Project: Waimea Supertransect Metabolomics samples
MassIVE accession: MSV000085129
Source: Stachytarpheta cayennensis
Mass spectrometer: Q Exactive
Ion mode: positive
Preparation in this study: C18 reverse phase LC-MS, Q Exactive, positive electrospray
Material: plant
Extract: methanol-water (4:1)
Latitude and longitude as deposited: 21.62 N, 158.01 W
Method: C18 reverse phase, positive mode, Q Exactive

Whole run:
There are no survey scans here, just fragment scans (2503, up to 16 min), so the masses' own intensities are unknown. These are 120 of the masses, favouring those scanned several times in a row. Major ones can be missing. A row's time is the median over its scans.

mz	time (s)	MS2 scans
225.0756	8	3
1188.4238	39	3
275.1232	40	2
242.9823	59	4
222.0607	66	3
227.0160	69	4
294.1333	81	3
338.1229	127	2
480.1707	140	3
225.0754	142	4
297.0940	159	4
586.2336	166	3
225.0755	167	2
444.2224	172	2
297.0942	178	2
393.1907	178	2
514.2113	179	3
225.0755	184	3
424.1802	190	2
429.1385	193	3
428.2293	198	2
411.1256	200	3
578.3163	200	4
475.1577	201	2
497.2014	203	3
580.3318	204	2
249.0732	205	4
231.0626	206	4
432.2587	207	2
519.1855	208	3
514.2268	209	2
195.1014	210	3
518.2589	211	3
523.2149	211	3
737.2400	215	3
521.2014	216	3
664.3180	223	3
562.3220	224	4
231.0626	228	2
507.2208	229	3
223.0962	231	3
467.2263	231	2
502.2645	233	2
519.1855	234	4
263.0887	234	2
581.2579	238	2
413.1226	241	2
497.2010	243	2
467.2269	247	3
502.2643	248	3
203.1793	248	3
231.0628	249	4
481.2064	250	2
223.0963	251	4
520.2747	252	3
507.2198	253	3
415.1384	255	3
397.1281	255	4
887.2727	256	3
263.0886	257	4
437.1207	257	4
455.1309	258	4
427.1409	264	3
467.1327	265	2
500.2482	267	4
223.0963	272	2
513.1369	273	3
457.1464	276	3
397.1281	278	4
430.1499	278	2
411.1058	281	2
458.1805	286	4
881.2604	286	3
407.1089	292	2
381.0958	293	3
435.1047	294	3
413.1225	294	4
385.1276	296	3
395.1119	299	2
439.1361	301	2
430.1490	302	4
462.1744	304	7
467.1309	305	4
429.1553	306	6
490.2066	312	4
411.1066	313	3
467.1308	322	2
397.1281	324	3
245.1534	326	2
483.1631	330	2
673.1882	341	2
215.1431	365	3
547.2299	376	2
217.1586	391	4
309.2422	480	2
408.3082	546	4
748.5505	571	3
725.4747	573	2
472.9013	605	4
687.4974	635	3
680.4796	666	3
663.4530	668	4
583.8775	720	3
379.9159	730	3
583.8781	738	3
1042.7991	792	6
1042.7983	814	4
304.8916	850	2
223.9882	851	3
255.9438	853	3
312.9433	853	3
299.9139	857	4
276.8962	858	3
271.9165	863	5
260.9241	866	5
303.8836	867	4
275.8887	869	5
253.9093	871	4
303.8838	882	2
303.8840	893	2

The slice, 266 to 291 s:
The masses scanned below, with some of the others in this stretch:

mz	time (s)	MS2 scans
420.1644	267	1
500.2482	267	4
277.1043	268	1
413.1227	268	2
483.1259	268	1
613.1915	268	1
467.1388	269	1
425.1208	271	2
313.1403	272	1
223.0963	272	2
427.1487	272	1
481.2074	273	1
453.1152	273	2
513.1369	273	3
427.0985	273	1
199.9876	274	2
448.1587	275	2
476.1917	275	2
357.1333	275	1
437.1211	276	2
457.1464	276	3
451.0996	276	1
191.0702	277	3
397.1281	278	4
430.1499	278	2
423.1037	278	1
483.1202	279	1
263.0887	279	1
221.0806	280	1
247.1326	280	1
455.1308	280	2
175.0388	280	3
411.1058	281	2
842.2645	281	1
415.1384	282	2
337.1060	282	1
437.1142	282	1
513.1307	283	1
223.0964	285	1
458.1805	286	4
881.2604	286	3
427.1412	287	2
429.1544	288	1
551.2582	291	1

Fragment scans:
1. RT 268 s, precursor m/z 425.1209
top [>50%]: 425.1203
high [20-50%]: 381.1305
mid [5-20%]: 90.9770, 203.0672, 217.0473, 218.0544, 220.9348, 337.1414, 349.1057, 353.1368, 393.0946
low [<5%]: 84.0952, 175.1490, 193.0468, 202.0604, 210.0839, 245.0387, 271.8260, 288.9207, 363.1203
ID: Tentative composition C21H22NaO8+. (p = 0.59).
Assigned peaks: 175.1490: C13H19+; 193.0468: C8H10NaO4+; 202.0604: C10H11NaO3+•; 203.0672: C10H12NaO3+; 217.0473: C10H10NaO4+; 218.0544: C10H11NaO4+•; 337.1414: C19H22NaO4+ (loss of C2O4); 349.1057: C19H18NaO5+ (loss of C2H4O3); 353.1368: C19H22NaO5+ (loss of C2O3); 363.1203: C20H20NaO5+ (loss of CH2O3); 381.1305: C20H22NaO6+ (loss of CO2); 393.0946: C20H18NaO7+ (loss of CH4O); 425.1203: precursor

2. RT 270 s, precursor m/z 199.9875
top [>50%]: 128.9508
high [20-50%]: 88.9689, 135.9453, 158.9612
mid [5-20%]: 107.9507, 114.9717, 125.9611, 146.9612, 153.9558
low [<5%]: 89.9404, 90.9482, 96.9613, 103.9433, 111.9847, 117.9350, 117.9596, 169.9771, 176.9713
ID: Likely inorganic or metal-containing ion. (p = 0.80)

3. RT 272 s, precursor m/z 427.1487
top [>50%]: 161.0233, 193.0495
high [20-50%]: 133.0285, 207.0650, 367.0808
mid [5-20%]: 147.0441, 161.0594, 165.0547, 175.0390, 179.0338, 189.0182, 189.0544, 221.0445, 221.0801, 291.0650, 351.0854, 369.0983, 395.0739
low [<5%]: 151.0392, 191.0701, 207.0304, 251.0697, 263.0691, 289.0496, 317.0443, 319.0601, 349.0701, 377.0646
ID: Probably not a sample metabolite as such: calcium adduct ion, CaC15H31O11+. (p = 0.65)

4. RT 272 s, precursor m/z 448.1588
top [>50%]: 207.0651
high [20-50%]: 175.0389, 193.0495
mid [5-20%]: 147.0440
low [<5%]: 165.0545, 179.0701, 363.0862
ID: C22H26NO9+; most likely C22H22O9 as [M+NH4]+. No structure assigned. (p = 0.73).
Assigned peaks: 147.0440: C9H7O2+; 175.0389: C10H7O3+; 193.0495: C10H9O4+; 207.0651: C11H11O4+
Structure candidates for C22H22O9 [M+NH4]+, most likely first: COc1cc(C=CC(=O)Oc2c(OC)cc(C=CC(=O)O)cc2OC)cc(OC)c1O, p=0.21; not listed, p=0.79

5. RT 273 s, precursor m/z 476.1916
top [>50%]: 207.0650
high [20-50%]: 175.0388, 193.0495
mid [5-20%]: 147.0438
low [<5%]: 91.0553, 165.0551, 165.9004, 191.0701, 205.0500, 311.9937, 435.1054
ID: Ranked ion formulas (unconfirmed): C24H30NO9+ 0.83. Under C24H30NO9+: fragments: 207.0650 C11H11O4+, 205.0500 C11H9O4+, 193.0495 C10H9O4+, 175.0388 C10H7O3+, 147.0438 C9H7O2+.

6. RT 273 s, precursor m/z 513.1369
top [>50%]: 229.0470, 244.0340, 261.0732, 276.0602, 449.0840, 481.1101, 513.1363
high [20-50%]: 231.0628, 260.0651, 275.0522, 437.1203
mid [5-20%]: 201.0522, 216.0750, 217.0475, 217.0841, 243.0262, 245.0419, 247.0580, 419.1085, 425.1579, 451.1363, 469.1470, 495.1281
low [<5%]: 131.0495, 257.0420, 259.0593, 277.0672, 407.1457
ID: C24H26NaO11+; most likely C24H26O11 as [M+Na]+. No structure assigned. (p = 0.88).
Assigned peaks: 201.0522: C10H10NaO3+; 217.0475: C10H10NaO4+; 217.0841: C11H14NaO3+; 229.0470: C11H10NaO4+; 231.0628: C11H12NaO4+; 243.0262: C11H8NaO5+; 244.0340: C11H9NaO5+•; 245.0419: C11H10NaO5+; 247.0580: C11H12NaO5+; 257.0420: C12H10NaO5+; 259.0593: C14H11O5+; 260.0651: C12H13NaO5+•; 261.0732: C12H14NaO5+; 275.0522: C12H12NaO6+; 276.0602: C12H13NaO6+•; 407.1457: C22H24NaO6+ (loss of C2H2O5); 425.1579: C22H26NaO7+ (loss of C2O4); 437.1203: C22H22NaO8+ (loss of C2H4O3); 451.1363: C23H24NaO8+ (loss of CH2O3); 469.1470: C23H26NaO9+ (loss of CO2); 481.1101: C23H22NaO10+ (loss of CH4O); 495.1281: C24H24NaO10+ (loss of H2O); 513.1363: precursor

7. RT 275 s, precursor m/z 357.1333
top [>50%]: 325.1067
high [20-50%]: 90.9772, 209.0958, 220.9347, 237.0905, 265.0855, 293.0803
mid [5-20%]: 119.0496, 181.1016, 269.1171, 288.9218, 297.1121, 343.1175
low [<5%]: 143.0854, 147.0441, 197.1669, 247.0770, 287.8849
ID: C20H21O6+; most likely C20H20O6 as [M+H]+. No structure assigned. (p = 0.85).
Assigned peaks: 119.0496: C8H7O+; 147.0441: C9H7O2+; 181.1016: C14H13+ (loss of C6H8O6); 209.0958: C15H13O+ (loss of C5H8O5); 237.0905: C16H13O2+ (loss of C4H8O4); 265.0855: C17H13O3+ (loss of C3H8O3); 269.1171: C17H17O3+ (loss of C3H4O3); 293.0803: C18H13O4+; 297.1121: C18H17O4+ (loss of C2H4O2); 325.1067: C19H17O5+ (loss of CH4O); 343.1175: C19H19O6+ (loss of CH2)

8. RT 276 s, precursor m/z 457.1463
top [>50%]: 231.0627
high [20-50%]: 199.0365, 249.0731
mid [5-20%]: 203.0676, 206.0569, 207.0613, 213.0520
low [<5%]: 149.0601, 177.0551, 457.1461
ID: C22H26NaO9+; most likely C22H26O9 as [M+Na]+. No structure assigned. (p = 0.82).
Assigned peaks: 199.0365: C10H8NaO3+; 203.0676: C10H12NaO3+; 213.0520: C11H10NaO3+; 231.0627: C11H12NaO4+; 249.0731: C11H14NaO5+; 457.1461: precursor

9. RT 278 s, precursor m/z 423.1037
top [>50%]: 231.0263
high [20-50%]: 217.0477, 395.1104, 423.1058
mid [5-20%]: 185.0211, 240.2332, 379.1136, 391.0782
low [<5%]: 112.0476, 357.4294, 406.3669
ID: Losses from the precursor: CO to 395.1104. Ranked ion formulas (unconfirmed): C21H20NaO8+ 0.33.

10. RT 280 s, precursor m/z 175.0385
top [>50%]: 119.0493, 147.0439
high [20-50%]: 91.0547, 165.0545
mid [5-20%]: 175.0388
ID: The ion is C10H7O3+. (p = 1.00).
Assigned peaks: 91.0547: C7H7+ (loss of C3O3); 119.0493: C8H7O+ (loss of C2O2); 147.0439: C9H7O2+ (loss of CO); 175.0388: precursor

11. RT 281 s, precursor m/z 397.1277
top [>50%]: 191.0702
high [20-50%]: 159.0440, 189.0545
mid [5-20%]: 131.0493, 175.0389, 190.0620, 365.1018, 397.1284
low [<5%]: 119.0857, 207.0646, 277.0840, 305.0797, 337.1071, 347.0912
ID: The ion is C22H21O7+. (p = 0.99).
Assigned peaks: 131.0493: C9H7O+; 159.0440: C10H7O2+; 175.0389: C10H7O3+; 189.0545: C11H9O3+; 190.0620: C11H10O3+•; 191.0702: C11H11O3+; 365.1018: C21H17O6+ (loss of CH4O); 397.1284: precursor

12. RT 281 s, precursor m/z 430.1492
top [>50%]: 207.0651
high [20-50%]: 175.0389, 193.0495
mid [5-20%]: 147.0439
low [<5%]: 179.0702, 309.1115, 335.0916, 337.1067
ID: The ion is C22H24NO8+. (p = 0.98).
Assigned peaks: 147.0439: C9H7O2+; 175.0389: C10H7O3+; 193.0495: C10H9O4+; 207.0651: C11H11O4+

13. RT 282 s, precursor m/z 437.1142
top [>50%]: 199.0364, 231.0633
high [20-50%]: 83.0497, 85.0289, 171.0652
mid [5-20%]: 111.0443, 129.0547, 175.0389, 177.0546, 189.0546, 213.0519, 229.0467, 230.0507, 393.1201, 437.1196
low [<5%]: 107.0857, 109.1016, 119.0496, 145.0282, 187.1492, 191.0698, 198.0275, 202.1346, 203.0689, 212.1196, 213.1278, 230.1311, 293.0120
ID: Fragments with one fitting formula: 171.0652 C8H11O4+, 129.0547 C6H9O3+, 111.0443 C6H7O2+, 85.0289 C4H5O2+, 83.0497 C5H7O+.

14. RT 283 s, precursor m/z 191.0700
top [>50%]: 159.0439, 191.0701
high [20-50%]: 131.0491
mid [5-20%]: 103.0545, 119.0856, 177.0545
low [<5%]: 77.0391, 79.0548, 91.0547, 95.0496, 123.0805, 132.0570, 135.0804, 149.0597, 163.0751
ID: The ion is C11H11O3+. (p = 1.00).
Assigned peaks: 91.0547: C7H7+ (loss of C4H4O3); 95.0496: C6H7O+ (loss of C5H4O2); 103.0545: C8H7+ (loss of C3H4O3); 119.0856: C9H11+ (loss of C2O3); 131.0491: C9H7O+ (loss of C2H4O2); 159.0439: C10H7O2+ (loss of CH4O); 177.0545: C10H9O3+ (loss of CH2); 191.0701: precursor

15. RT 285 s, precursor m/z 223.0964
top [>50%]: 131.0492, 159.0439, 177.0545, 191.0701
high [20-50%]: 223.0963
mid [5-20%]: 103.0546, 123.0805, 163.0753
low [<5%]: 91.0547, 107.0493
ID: The ion is C12H15O4+. (p = 1.00).
Assigned peaks: 103.0546: C8H7+ (loss of C4H8O4); 123.0805: C8H11O+ (loss of C4H4O3); 131.0492: C9H7O+ (loss of C3H8O3); 159.0439: C10H7O2+; 163.0753: C10H11O2+ (loss of C2H4O2); 177.0545: C10H9O3+ (loss of C2H6O); 191.0701: C11H11O3+ (loss of CH4O); 223.0963: precursor

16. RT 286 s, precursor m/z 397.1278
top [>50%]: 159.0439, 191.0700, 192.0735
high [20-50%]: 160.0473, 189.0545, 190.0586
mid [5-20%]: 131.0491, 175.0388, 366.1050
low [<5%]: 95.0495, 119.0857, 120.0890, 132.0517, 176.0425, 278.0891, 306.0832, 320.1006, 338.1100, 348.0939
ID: Tentative composition C22H21O7+. Much of the strong signal is not assigned to this ion.

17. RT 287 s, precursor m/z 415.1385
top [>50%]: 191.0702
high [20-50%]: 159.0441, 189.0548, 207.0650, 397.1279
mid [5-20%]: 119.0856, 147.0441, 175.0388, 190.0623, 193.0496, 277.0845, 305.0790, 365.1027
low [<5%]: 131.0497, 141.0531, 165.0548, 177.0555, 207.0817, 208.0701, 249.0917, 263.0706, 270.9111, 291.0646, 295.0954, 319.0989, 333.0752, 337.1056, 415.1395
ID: The ion is C22H23O8+. (p = 1.00).
Assigned peaks: 119.0856: C9H11+; 131.0497: C9H7O+; 147.0441: C9H7O2+; 159.0441: C10H7O2+; 175.0388: C10H7O3+; 189.0548: C11H9O3+; 190.0623: C11H10O3+•; 191.0702: C11H11O3+; 193.0496: C10H9O4+; 207.0650: C11H11O4+; 365.1027: C21H17O6+; 397.1279: C22H21O7+ (loss of H2O); 415.1395: precursor

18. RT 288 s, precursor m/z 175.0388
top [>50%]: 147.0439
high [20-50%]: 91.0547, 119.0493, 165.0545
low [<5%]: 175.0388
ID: The ion is C10H7O3+. (p = 1.00).
Assigned peaks: 91.0547: C7H7+ (loss of C3O3); 119.0493: C8H7O+ (loss of C2O2); 147.0439: C9H7O2+ (loss of CO); 175.0388: precursor

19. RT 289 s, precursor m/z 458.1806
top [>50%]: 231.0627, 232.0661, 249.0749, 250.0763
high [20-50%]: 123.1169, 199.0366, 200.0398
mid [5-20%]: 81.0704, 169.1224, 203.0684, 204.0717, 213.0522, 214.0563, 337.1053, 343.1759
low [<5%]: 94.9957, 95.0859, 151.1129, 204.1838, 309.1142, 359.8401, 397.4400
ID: Tentative composition C24H28NO8+. A better scan would help confirm this. Much of the strong signal is not assigned to this ion.

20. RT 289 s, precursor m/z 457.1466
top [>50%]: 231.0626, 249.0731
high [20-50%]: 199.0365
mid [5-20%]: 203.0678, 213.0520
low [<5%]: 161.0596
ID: C22H26NaO9+; most likely C22H26O9 as [M+Na]+. No structure assigned. (p = 0.82).
Assigned peaks: 199.0365: C10H8NaO3+; 203.0678: C10H12NaO3+; 213.0520: C11H10NaO3+; 231.0626: C11H12NaO4+; 249.0731: C11H14NaO5+

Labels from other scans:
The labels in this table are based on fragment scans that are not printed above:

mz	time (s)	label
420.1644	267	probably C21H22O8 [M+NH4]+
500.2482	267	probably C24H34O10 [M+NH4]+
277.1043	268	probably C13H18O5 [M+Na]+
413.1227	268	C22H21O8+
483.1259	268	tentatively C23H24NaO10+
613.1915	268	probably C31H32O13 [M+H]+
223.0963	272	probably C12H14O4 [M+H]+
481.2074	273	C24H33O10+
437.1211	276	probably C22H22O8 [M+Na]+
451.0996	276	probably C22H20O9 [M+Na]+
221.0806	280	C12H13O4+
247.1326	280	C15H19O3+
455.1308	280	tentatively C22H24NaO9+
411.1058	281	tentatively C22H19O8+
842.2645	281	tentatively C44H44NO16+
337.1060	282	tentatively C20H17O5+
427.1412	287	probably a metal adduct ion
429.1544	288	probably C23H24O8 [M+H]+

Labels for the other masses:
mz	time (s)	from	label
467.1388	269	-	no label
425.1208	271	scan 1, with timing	probably [M+Na]+ of the molecule that gives 420.1644 (C21H22O8)
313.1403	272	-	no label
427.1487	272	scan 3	probably a calcium adduct ion
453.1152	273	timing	probably [M+Na]+ of the molecule that gives 448.1587 (C22H22O9)
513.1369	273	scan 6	probably C24H26O11 [M+Na]+
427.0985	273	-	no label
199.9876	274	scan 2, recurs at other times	probably an inorganic or metal-containing ion (perhaps background, or a peak's tail)
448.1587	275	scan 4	probably C22H22O9 [M+NH4]+
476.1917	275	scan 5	no label
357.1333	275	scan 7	probably C20H20O6 [M+H]+
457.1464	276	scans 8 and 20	probably C22H26O9 [M+Na]+
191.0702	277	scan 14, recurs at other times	C11H11O3+ (perhaps background, or a peak's tail)
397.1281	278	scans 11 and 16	C22H21O7+
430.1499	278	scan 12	C22H24NO8+
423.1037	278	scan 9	no label
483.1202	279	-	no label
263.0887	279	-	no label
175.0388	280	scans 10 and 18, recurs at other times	C10H7O3+ (perhaps background, or a peak's tail)
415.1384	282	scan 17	C22H23O8+
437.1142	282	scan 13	no label
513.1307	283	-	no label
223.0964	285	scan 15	C12H15O4+
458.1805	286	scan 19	tentatively C24H28NO8+ (the spectrum may be mixed)
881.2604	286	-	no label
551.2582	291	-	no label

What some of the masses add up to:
- At 267 s, 2 masses probably come from one molecule, C21H22O8: 420.1644 [M+NH4]+ and 425.1208 [M+Na]+.
- At 275 s, 2 masses probably come from one molecule, C22H22O9: 448.1587 [M+NH4]+ and 453.1152 [M+Na]+.